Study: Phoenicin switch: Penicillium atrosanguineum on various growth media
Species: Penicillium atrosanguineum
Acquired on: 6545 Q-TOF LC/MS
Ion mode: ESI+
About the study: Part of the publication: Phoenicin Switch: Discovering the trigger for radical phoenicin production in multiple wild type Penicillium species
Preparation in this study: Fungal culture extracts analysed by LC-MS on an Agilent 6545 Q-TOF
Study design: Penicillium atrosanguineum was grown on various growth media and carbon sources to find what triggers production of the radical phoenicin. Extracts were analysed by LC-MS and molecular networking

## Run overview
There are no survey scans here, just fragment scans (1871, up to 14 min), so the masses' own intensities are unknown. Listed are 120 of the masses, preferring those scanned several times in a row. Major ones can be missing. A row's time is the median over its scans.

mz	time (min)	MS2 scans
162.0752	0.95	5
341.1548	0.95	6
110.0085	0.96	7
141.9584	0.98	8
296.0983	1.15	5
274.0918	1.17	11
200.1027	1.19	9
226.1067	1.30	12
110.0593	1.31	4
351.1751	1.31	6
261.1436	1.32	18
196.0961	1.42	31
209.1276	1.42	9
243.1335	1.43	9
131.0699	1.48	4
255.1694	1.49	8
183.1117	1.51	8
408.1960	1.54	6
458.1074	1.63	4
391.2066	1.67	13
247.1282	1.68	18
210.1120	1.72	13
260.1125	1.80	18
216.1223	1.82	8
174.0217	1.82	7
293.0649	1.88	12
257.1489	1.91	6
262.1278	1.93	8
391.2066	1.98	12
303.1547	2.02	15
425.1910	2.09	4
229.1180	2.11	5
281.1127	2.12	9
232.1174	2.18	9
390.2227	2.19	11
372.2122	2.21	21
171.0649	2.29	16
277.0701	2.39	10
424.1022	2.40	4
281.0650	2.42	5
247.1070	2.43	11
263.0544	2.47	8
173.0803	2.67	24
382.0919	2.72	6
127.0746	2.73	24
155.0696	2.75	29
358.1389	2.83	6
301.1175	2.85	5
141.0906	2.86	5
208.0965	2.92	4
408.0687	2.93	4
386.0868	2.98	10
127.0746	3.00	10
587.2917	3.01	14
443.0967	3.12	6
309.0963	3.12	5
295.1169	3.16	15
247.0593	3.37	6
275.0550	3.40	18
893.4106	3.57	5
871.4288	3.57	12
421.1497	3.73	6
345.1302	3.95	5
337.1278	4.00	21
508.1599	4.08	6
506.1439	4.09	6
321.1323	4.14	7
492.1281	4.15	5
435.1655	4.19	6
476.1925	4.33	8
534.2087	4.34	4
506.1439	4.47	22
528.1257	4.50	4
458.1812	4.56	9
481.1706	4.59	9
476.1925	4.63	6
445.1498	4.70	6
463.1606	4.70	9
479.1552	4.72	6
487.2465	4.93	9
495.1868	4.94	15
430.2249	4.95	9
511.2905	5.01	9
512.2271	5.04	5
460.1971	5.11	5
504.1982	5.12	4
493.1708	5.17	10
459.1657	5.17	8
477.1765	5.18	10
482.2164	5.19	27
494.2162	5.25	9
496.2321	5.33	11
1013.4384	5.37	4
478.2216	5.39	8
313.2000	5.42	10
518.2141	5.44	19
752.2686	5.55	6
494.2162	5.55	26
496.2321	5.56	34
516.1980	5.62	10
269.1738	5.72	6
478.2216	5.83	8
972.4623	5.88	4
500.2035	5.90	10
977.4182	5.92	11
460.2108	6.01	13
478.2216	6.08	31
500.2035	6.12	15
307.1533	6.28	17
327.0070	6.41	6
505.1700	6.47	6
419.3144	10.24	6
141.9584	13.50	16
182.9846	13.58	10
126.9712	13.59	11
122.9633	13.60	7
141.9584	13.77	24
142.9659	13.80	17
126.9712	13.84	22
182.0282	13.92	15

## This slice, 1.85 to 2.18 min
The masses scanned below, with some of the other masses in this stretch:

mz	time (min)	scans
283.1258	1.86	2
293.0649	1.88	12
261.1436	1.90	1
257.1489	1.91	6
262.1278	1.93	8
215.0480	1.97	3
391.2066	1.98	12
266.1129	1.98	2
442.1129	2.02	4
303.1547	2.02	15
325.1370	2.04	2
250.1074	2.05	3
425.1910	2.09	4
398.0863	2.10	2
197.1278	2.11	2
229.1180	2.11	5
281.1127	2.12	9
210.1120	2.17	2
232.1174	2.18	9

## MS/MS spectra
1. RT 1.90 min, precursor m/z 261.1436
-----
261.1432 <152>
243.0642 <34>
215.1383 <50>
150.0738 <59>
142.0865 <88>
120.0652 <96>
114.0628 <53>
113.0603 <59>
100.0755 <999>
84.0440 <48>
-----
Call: C11H21N2O5+; most likely C11H20N2O5 as [M+H]+. No structure assigned. (p = 0.93).
Candidates for C11H20N2O5 [M+H]+, with the chance of each:
CC(=O)NCCCCC(=O)NC(C(=O)O)C(C)O (in silico) 21%
something else 79%
Annotated peaks:
261.1432: C11H21N2O5+ (precursor)
215.1383: C10H19N2O3+
142.0865: C7H12NO2+
120.0652: C4H10NO3+
113.0603: C6H9O2+
100.0755: C5H10NO+
84.0440: C4H6NO+

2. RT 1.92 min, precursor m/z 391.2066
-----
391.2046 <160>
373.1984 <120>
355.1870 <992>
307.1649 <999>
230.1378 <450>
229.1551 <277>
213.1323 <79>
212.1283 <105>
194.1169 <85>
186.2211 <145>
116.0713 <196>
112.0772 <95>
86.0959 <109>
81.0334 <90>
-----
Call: C17H31N2O8+; most likely C17H30N2O8 as [M+H]+. No structure assigned. (p = 0.95). Likely class: Carboxylic acids and derivatives.
Candidates for C17H30N2O8 [M+H]+, with the chance of each:
CC(C)CC(NCC(=O)C(O)C(O)C(O)CO)C(=O)N1CCCC1C(=O)O (in silico) 15%
something else 85%
Annotated peaks:
391.2046: C17H31N2O8+ (precursor)
373.1984: C17H29N2O7+
355.1870: C17H27N2O6+
307.1649: C16H23N2O4+
230.1378: C11H20NO4+
229.1551: C11H21N2O3+
212.1283: C11H18NO3+
194.1169: C11H16NO2+
186.2211: C12H28N+
116.0713: C5H10NO2+
86.0959: C5H12N+
81.0334: C5H5O+

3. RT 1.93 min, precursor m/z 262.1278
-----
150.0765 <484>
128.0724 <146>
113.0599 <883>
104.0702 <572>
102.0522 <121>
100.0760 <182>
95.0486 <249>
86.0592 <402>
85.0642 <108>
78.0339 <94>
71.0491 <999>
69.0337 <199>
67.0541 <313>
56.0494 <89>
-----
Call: C11H20NO6+; most likely C11H19NO6 as [M+H]+. No structure assigned. (p = 0.96).
Candidates for C11H19NO6 [M+H]+, with the chance of each:
CC(=CC(=O)N(O)CCCC(O)C(=O)O)CCO (in silico) 16%
something else 84%
Annotated peaks:
150.0765: C5H12NO4+
113.0599: C6H9O2+
104.0702: C4H10NO2+
100.0760: C5H10NO+
95.0486: C6H7O+
86.0592: C4H8NO+
85.0642: C5H9O+
78.0339: C5H4N+
71.0491: C4H7O+
69.0337: C4H5O+
67.0541: C5H7+
56.0494: C3H6N+

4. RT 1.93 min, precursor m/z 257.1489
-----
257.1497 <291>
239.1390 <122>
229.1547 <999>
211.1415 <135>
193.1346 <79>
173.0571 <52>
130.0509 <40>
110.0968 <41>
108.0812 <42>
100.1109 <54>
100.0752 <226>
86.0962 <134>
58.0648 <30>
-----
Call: C12H21N2O4+; most likely C12H20N2O4 as [M+H]+. No structure assigned. (p = 0.74). Likely class: Carboxylic acids and derivatives.
Annotated peaks:
257.1497: C12H21N2O4+ (precursor)
239.1390: C12H19N2O3+
229.1547: C11H21N2O3+
110.0968: C7H12N+
108.0812: C7H10N+
100.1109: C6H14N+
100.0752: C5H10NO+
86.0962: C5H12N+

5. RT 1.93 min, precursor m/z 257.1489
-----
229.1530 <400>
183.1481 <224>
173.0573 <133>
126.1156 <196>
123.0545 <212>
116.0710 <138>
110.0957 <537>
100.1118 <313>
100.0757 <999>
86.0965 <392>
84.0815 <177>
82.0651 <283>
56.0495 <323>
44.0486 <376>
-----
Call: C12H21N2O4+; most likely C12H20N2O4 as [M+H]+. No structure assigned. (p = 0.92). Likely class: Carboxylic acids and derivatives.
Annotated peaks:
229.1530: C11H21N2O3+
183.1481: C10H19N2O+
123.0545: C6H7N2O+
116.0710: C5H10NO2+
110.0957: C7H12N+
100.1118: C6H14N+
100.0757: C5H10NO+
86.0965: C5H12N+
84.0815: C5H10N+
82.0651: C5H8N+
56.0495: C3H6N+
44.0486: C2H6N+

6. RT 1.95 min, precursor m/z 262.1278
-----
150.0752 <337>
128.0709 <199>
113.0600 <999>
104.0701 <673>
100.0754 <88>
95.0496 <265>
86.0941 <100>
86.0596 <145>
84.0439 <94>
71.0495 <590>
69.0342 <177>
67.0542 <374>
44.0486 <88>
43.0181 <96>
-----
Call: C11H20NO6+; most likely C11H19NO6 as [M+H]+. No structure assigned. (p = 0.96).
Candidates for C11H19NO6 [M+H]+, with the chance of each:
CC(=CC(=O)N(O)CCCC(O)C(=O)O)CCO (in silico) 16%
something else 84%
Annotated peaks:
150.0752: C5H12NO4+
128.0709: C6H10NO2+
113.0600: C6H9O2+
104.0701: C4H10NO2+
100.0754: C5H10NO+
95.0496: C6H7O+
86.0596: C4H8NO+
84.0439: C4H6NO+
71.0495: C4H7O+
69.0342: C4H5O+
67.0542: C5H7+
44.0486: C2H6N+
43.0181: C2H3O+

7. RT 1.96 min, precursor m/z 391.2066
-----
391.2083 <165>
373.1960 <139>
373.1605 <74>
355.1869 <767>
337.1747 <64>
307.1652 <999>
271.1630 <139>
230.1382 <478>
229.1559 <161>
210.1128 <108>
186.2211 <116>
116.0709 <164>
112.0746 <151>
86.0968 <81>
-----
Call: C17H31N2O8+; most likely C17H30N2O8 as [M+H]+. No structure assigned. (p = 0.94). Likely class: Carboxylic acids and derivatives.
Candidates for C17H30N2O8 [M+H]+, with the chance of each:
CC(C)CC(NCC(=O)C(O)C(O)C(O)CO)C(=O)N1CCCC1C(=O)O (in silico) 15%
something else 85%
Annotated peaks:
391.2083: C17H31N2O8+ (precursor)
373.1960: C17H29N2O7+
355.1869: C17H27N2O6+
337.1747: C17H25N2O5+
307.1652: C16H23N2O4+
271.1630: C13H23N2O4+
230.1382: C11H20NO4+
210.1128: C11H16NO3+
186.2211: C12H28N+
116.0709: C5H10NO2+
112.0746: C6H10NO+
86.0968: C5H12N+

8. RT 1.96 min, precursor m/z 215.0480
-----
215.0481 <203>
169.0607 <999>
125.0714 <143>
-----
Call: Best ion formula, uncertain: C8H11N2O3S+. (p = 0.80).
Annotated peaks:
215.0481: C8H11N2O3S+ (precursor)
169.0607: C7H9N2O3+
125.0714: C6H9N2O+

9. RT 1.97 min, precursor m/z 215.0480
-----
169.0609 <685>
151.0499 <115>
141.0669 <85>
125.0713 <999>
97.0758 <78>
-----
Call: Best ion formula, uncertain: C8H11N2O3S+. (p = 0.80).
Annotated peaks:
169.0609: C7H9N2O3+
151.0499: C7H7N2O2+
125.0713: C6H9N2O+
97.0758: C5H9N2+

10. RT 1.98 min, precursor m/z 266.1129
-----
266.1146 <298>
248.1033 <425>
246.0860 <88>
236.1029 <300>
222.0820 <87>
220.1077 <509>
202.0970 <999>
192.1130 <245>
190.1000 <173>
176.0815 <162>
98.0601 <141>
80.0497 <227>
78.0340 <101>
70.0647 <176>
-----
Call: C12H16N3O4+; most likely C12H15N3O4 as [M+H]+. No structure assigned. (p = 0.96). Likely class: Carboxylic acids and derivatives.
Annotated peaks:
266.1146: C12H16N3O4+ (precursor)
248.1033: C12H14N3O3+
236.1029: C11H14N3O3+
220.1077: C11H14N3O2+
202.0970: C11H12N3O+
192.1130: C10H14N3O+
176.0815: C9H10N3O+
98.0601: C5H8NO+
80.0497: C5H6N+
78.0340: C5H4N+
70.0647: C4H8N+

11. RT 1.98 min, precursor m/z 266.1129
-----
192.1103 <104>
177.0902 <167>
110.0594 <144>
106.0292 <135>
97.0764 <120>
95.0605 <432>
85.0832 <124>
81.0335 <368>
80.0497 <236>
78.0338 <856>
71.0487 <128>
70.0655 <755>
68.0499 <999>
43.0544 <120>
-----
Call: C12H16N3O4+; most likely C12H15N3O4 as [M+H]+. No structure assigned. (p = 0.90).
Candidates for C12H15N3O4 [M+H]+, with the chance of each:
CC#Cc1cn(C2CC(O)C(CO)O2)c(=O)nc1N 10%
something else 90%
Annotated peaks:
177.0902: C11H13O2+
110.0594: C6H8NO+
106.0292: C6H4NO+
97.0764: C5H9N2+
95.0605: C5H7N2+
81.0335: C5H5O+
80.0497: C5H6N+
78.0338: C5H4N+
71.0487: C4H7O+
70.0655: C4H8N+
68.0499: C4H6N+
43.0544: C3H7+

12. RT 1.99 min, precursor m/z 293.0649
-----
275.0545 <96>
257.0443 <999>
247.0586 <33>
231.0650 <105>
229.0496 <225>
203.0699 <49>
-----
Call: C14H13O7+; most likely C14H12O7 as [M+H]+. No structure assigned. (p = 0.99).
Annotated peaks:
275.0545: C14H11O6+
257.0443: C14H9O5+
231.0650: C13H11O4+
229.0496: C13H9O4+
203.0699: C12H11O3+

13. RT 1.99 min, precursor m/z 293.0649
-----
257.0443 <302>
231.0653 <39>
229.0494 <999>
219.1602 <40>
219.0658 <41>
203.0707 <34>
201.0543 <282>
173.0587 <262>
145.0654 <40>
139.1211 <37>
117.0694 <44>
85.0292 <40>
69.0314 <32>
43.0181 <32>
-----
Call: C14H13O7+; most likely C14H12O7 as [M+H]+. No structure assigned. (p = 0.97).
Annotated peaks:
257.0443: C14H9O5+
229.0494: C13H9O4+
219.0658: C12H11O4+
201.0543: C12H9O3+
173.0587: C11H9O2+
145.0654: C10H9O+
117.0694: C9H9+

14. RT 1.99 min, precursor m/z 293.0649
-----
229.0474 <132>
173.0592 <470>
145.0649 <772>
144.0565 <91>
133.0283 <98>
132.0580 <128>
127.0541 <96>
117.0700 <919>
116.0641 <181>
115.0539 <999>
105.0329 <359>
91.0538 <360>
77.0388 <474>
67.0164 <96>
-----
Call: C14H13O7+; most likely C14H12O7 as [M+H]+. No structure assigned. (p = 0.95).
Annotated peaks:
229.0474: C13H9O4+
173.0592: C11H9O2+
145.0649: C10H9O+
133.0283: C8H5O2+
127.0541: C10H7+
117.0700: C9H9+
115.0539: C9H7+
105.0329: C7H5O+
91.0538: C7H7+
77.0388: C6H5+

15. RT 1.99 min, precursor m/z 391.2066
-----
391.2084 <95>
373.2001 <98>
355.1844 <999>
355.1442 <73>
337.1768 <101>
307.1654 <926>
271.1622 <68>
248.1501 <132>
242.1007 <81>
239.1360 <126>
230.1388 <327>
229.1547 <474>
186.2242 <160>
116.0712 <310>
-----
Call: C17H31N2O8+; most likely C17H30N2O8 as [M+H]+. No structure assigned. (p = 0.94).
Candidates for C17H30N2O8 [M+H]+, with the chance of each:
CC(C)CC(NCC(=O)C(O)C(O)C(O)CO)C(=O)N1CCCC1C(=O)O (in silico) 15%
something else 85%
Annotated peaks:
391.2084: C17H31N2O8+ (precursor)
355.1844: C17H27N2O6+
337.1768: C17H25N2O5+
307.1654: C16H23N2O4+
248.1501: C11H22NO5+
242.1007: C11H16NO5+
230.1388: C11H20NO4+
229.1547: C11H21N2O3+
116.0712: C5H10NO2+

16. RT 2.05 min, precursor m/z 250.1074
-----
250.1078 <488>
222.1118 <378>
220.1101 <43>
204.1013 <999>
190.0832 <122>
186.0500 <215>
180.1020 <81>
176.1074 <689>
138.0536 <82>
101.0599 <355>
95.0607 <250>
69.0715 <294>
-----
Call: Best ion formula, uncertain: C13H16NO4+. (p = 0.74).
Candidates for C13H15NO4 [M+H]+, with the chance of each:
Erinacerin M, CC(=O)c1cn2c(cc1=O)COC(=O)C2C(C)C 20%
2-(2-methyl-3-oxo-1,4-benzoxazin-4-yl)butanoic acid, CCC(C(=O)O)N1C(=O)C(C)Oc2ccccc21 8%
something else 72%
Annotated peaks:
250.1078: C13H16NO4+ (precursor)
222.1118: C12H16NO3+
204.1013: C12H14NO2+
180.1020: C10H14NO2+
176.1074: C11H14NO+
138.0536: C7H8NO2+
101.0599: C5H9O2+

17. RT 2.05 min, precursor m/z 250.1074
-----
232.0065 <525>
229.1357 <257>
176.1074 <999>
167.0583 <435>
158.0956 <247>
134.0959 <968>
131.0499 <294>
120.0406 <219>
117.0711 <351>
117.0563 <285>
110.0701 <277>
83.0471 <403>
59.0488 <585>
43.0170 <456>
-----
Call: C13H16NO4+; most likely C13H15NO4 as [M+H]+. No structure assigned. A better scan would help confirm this. (p = 0.74).
Annotated peaks:
176.1074: C11H14NO+
167.0583: C8H9NO3+•
158.0956: C11H12N+
134.0959: C9H12N+
131.0499: C9H7O+
117.0563: C8H7N+•
59.0488: C3H7O+
43.0170: C2H3O+

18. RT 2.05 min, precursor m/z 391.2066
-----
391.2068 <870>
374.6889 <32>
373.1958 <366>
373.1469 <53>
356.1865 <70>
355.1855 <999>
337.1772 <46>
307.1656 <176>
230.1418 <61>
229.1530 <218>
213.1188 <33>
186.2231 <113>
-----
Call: C17H31N2O8+; most likely C17H30N2O8 as [M+H]+. No structure assigned. (p = 0.94). Likely class: Carboxylic acids and derivatives.
Candidates for C17H30N2O8 [M+H]+, with the chance of each:
CC(C)CC(NC(=O)C1CCCN1CC(=O)C(O)C(O)C(O)CO)C(=O)O (in silico) 11%
CCC(C)C(NC(=O)C1CCCN1CC(=O)C(O)C(O)C(O)CO)C(=O)O (in silico) 3%
something else 86%
Annotated peaks:
391.2068: C17H31N2O8+ (precursor)
373.1958: C17H29N2O7+
355.1855: C17H27N2O6+
337.1772: C17H25N2O5+
307.1656: C16H23N2O4+
229.1530: C11H21N2O3+

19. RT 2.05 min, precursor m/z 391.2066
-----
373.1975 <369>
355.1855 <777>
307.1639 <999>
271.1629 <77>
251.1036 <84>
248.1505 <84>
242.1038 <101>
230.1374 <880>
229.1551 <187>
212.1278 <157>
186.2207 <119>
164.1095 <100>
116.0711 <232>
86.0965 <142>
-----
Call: C17H31N2O8+; most likely C17H30N2O8 as [M+H]+. No structure assigned. (p = 0.95). Likely class: Carboxylic acids and derivatives.
Candidates for C17H30N2O8 [M+H]+, with the chance of each:
CC(C)CC(NCC(=O)C(O)C(O)C(O)CO)C(=O)N1CCCC1C(=O)O (in silico) 15%
something else 85%
Annotated peaks:
373.1975: C17H29N2O7+
355.1855: C17H27N2O6+
307.1639: C16H23N2O4+
271.1629: C13H23N2O4+
242.1038: C14H14N2O2+•
230.1374: C11H20NO4+
229.1551: C11H21N2O3+
212.1278: C11H18NO3+
186.2207: C12H28N+
116.0711: C5H10NO2+
86.0965: C5H12N+

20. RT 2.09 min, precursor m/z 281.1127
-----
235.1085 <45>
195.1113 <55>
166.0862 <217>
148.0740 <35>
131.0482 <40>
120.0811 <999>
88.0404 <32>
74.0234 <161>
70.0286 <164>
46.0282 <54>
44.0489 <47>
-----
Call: C13H16N2O5, [M+H]+: Asp-Phe or an isomer (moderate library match). NC(CC(=O)O)C(=O)NC(Cc1ccccc1)C(=O)O. (Organic acids and derivatives > Carboxylic acids and derivatives).
Annotated peaks:
235.1085: C12H15N2O3+
166.0862: C9H12NO2+
131.0482: C9H7O+
120.0811: C8H10N+
70.0286: C3H4NO+
46.0282: CH4NO+

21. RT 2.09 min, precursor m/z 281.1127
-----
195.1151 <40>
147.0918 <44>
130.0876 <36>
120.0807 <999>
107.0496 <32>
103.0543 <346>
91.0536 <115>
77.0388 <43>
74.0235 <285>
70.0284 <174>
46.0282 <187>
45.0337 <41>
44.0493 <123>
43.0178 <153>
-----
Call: [M+H]+ of C13H16N2O5. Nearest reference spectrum Asp-Phe, NC(CC(=O)O)C(=O)NC(Cc1ccccc1)C(=O)O; the fit is partial, so an isomer is as likely.
Annotated peaks:
147.0918: C9H11N2+
120.0807: C8H10N+
107.0496: C7H7O+
103.0543: C8H7+
91.0536: C7H7+
77.0388: C6H5+
70.0284: C3H4NO+
46.0282: CH4NO+
43.0178: C2H3O+

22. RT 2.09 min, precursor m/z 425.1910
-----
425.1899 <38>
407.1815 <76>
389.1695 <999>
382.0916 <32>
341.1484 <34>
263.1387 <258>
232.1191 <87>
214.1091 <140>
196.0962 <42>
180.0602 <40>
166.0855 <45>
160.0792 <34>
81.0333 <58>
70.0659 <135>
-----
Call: C20H29N2O8+; most likely C20H28N2O8 as [M+H]+. No structure assigned. (p = 0.96). Likely class: Carboxylic acids and derivatives.
Candidates for C20H28N2O8 [M+H]+, with the chance of each:
O=C(O)C(Cc1ccccc1)NC(=O)C1CCCN1CC(=O)C(O)C(O)C(O)CO (in silico) 10%
O=C(O)C(Cc1ccccc1)NC(=O)C1CCCN1CC1(O)OC(CO)C(O)C1O (in silico) 9%
something else 81%
Annotated peaks:
425.1899: C20H29N2O8+ (precursor)
407.1815: C20H27N2O7+
389.1695: C20H25N2O6+
263.1387: C14H19N2O3+
214.1091: C13H14N2O+•
196.0962: C10H14NO3+
166.0855: C9H12NO2+
81.0333: C5H5O+
70.0659: C4H8N+

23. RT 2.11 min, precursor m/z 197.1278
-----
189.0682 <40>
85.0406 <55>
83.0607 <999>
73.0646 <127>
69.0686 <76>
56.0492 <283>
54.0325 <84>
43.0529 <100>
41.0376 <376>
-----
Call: C10H17N2O2+; most likely C10H16N2O2 as [M+H]+. No structure assigned. (p = 0.94).
Annotated peaks:
83.0607: C4H7N2+
73.0646: C4H9O+
56.0492: C3H6N+
41.0376: C3H5+

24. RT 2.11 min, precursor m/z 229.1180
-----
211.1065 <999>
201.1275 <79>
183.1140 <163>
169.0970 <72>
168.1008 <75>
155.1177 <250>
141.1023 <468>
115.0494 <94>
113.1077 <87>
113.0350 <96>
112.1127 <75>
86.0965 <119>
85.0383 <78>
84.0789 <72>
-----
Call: C10H17N2O4+; most likely C10H16N2O4 as [M+H]+. No structure assigned. (p = 0.94). Likely class: Carboxylic acids and derivatives.
Candidates for C10H16N2O4 [M+H]+, with the chance of each:
CC(C)CC1NC(=O)C(CC(=O)O)NC1=O 20%
2-(5-butan-2-yl-3,6-dioxopiperazin-2-yl)acetic acid, CCC(C)C1NC(=O)C(CC(=O)O)NC1=O (in silico) 4%
something else 76%
Annotated peaks:
211.1065: C10H15N2O3+
169.0970: C8H13N2O2+
168.1008: C9H14NO2+
155.1177: C8H15N2O+
141.1023: C7H13N2O+
115.0494: C4H7N2O2+
113.1077: C6H13N2+
113.0350: C4H5N2O2+
112.1127: C7H14N+
86.0965: C5H12N+

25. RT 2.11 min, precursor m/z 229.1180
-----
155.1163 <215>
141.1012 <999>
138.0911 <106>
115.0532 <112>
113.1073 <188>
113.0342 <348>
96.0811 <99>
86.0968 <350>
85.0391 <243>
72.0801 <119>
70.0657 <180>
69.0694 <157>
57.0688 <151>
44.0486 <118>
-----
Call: C10H17N2O4+; most likely C10H16N2O4 as [M+H]+. No structure assigned. (p = 0.93). Likely class: Carboxylic acids and derivatives.
Candidates for C10H16N2O4 [M+H]+, with the chance of each:
2-(5-butan-2-yl-3,6-dioxopiperazin-2-yl)acetic acid, CCC(C)C1NC(=O)C(CC(=O)O)NC1=O (in silico) 10%
CC(C)CC1NC(=O)C(CC(=O)O)NC1=O 9%
something else 81%
Annotated peaks:
141.1012: C7H13N2O+
138.0911: C8H12NO+
115.0532: C9H7+
113.1073: C6H13N2+
113.0342: C4H5N2O2+
96.0811: C6H10N+
86.0968: C5H12N+
85.0391: C3H5N2O+
72.0801: C4H10N+
70.0657: C4H8N+
69.0694: C5H9+
57.0688: C4H9+
44.0486: C2H6N+

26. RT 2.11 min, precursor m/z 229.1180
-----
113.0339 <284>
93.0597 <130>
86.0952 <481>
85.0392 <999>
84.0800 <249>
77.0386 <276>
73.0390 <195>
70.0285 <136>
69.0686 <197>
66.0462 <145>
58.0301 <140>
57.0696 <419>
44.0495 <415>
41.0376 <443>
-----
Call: C10H17N2O4+; most likely C10H16N2O4 as [M+H]+. No structure assigned. (p = 0.94).
Candidates for C10H16N2O4 [M+H]+, with the chance of each:
CC(C)CC1NC(=O)C(CC(=O)O)NC1=O 14%
something else 86%
Annotated peaks:
113.0339: C4H5N2O2+
86.0952: C5H12N+
85.0392: C3H5N2O+
84.0800: C5H10N+
77.0386: C6H5+
73.0390: C2H5N2O+
70.0285: C3H4NO+
69.0686: C5H9+
57.0696: C4H9+
44.0495: C2H6N+
41.0376: C3H5+

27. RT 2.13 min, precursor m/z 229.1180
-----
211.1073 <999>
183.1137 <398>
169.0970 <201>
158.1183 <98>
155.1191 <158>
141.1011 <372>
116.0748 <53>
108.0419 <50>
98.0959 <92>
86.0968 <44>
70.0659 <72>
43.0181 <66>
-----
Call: C10H17N2O4+; most likely C10H16N2O4 as [M+H]+. No structure assigned. (p = 0.94).
Candidates for C10H16N2O4 [M+H]+, with the chance of each:
CC(C)CC1NC(=O)C(CC(=O)O)NC1=O 20%
2-(5-butan-2-yl-3,6-dioxopiperazin-2-yl)acetic acid, CCC(C)C1NC(=O)C(CC(=O)O)NC1=O (in silico) 4%
something else 76%
Annotated peaks:
211.1073: C10H15N2O3+
169.0970: C8H13N2O2+
141.1011: C7H13N2O+
98.0959: C6H12N+
86.0968: C5H12N+
70.0659: C4H8N+
43.0181: C2H3O+

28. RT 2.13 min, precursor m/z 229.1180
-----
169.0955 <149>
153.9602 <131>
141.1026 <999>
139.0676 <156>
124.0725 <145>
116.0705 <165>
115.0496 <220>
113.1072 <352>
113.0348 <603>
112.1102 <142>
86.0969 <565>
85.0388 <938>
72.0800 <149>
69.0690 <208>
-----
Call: C10H17N2O4+; most likely C10H16N2O4 as [M+H]+. No structure assigned. (p = 0.94). Likely class: Carboxylic acids and derivatives.
Candidates for C10H16N2O4 [M+H]+, with the chance of each:
2-(5-butan-2-yl-3,6-dioxopiperazin-2-yl)acetic acid, CCC(C)C1NC(=O)C(CC(=O)O)NC1=O (in silico) 10%
CC(C)CC1NC(=O)C(CC(=O)O)NC1=O 9%
something else 81%
Annotated peaks:
141.1026: C7H13N2O+
116.0705: C5H10NO2+
115.0496: C4H7N2O2+
113.1072: C6H13N2+
113.0348: C4H5N2O2+
86.0969: C5H12N+
85.0388: C3H5N2O+
72.0800: C4H10N+
69.0690: C5H9+

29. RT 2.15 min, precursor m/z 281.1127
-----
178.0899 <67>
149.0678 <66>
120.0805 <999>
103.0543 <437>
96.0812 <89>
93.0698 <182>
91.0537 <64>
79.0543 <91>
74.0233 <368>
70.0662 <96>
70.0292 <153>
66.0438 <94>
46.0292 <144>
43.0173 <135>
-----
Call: C13H16N2O5, [M+H]+: Asp-Phe or an isomer (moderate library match). NC(CC(=O)O)C(=O)NC(Cc1ccccc1)C(=O)O.
Annotated peaks:
120.0805: C8H10N+
103.0543: C8H7+
93.0698: C7H9+
91.0537: C7H7+
79.0543: C6H7+
70.0292: C3H4NO+
46.0292: CH4NO+
43.0173: C2H3O+

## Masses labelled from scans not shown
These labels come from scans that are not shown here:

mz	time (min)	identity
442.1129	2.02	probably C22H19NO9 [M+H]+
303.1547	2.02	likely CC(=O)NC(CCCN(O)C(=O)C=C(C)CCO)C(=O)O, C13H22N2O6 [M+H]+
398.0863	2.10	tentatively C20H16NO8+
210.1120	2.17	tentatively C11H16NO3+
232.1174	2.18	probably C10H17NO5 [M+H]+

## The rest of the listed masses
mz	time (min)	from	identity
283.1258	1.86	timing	probably [M+Na]+ of the molecule that gives 261.1436 (C11H20N2O5)
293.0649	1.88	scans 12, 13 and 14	probably C14H12O7 [M+H]+
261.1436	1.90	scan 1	probably C11H20N2O5 [M+H]+
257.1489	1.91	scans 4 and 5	probably C12H20N2O4 [M+H]+
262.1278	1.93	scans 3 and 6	probably C11H19NO6 [M+H]+
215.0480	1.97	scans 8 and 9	tentatively C8H11N2O3S+
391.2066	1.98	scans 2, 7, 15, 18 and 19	probably C17H30N2O8 [M+H]+
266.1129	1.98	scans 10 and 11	probably C12H15N3O4 [M+H]+
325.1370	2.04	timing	probably [M+Na]+ of the molecule that gives 303.1547 (likely CC(=O)NC(CCCN(O)C(=O)C=C(C)CCO)C(=O)O)
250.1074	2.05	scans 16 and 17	probably C13H15NO4 [M+H]+
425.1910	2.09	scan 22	probably C20H28N2O8 [M+H]+
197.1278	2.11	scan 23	probably C10H16N2O2 [M+H]+
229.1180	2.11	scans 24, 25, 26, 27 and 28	probably C10H16N2O4 [M+H]+
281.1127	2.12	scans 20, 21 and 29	tentatively Asp-Phe or an isomer, C13H16N2O5 [M+H]+

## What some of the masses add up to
- At 1.90 min, 2 masses probably come from one molecule, C11H20N2O5: 261.1436 [M+H]+ and 283.1258 [M+Na]+.
- At 2.02 min, 2 masses probably come from one molecule, likely CC(=O)NC(CCCN(O)C(=O)C=C(C)CCO)C(=O)O (C13H22N2O6): 303.1547 [M+H]+ and 325.1370 [M+Na]+.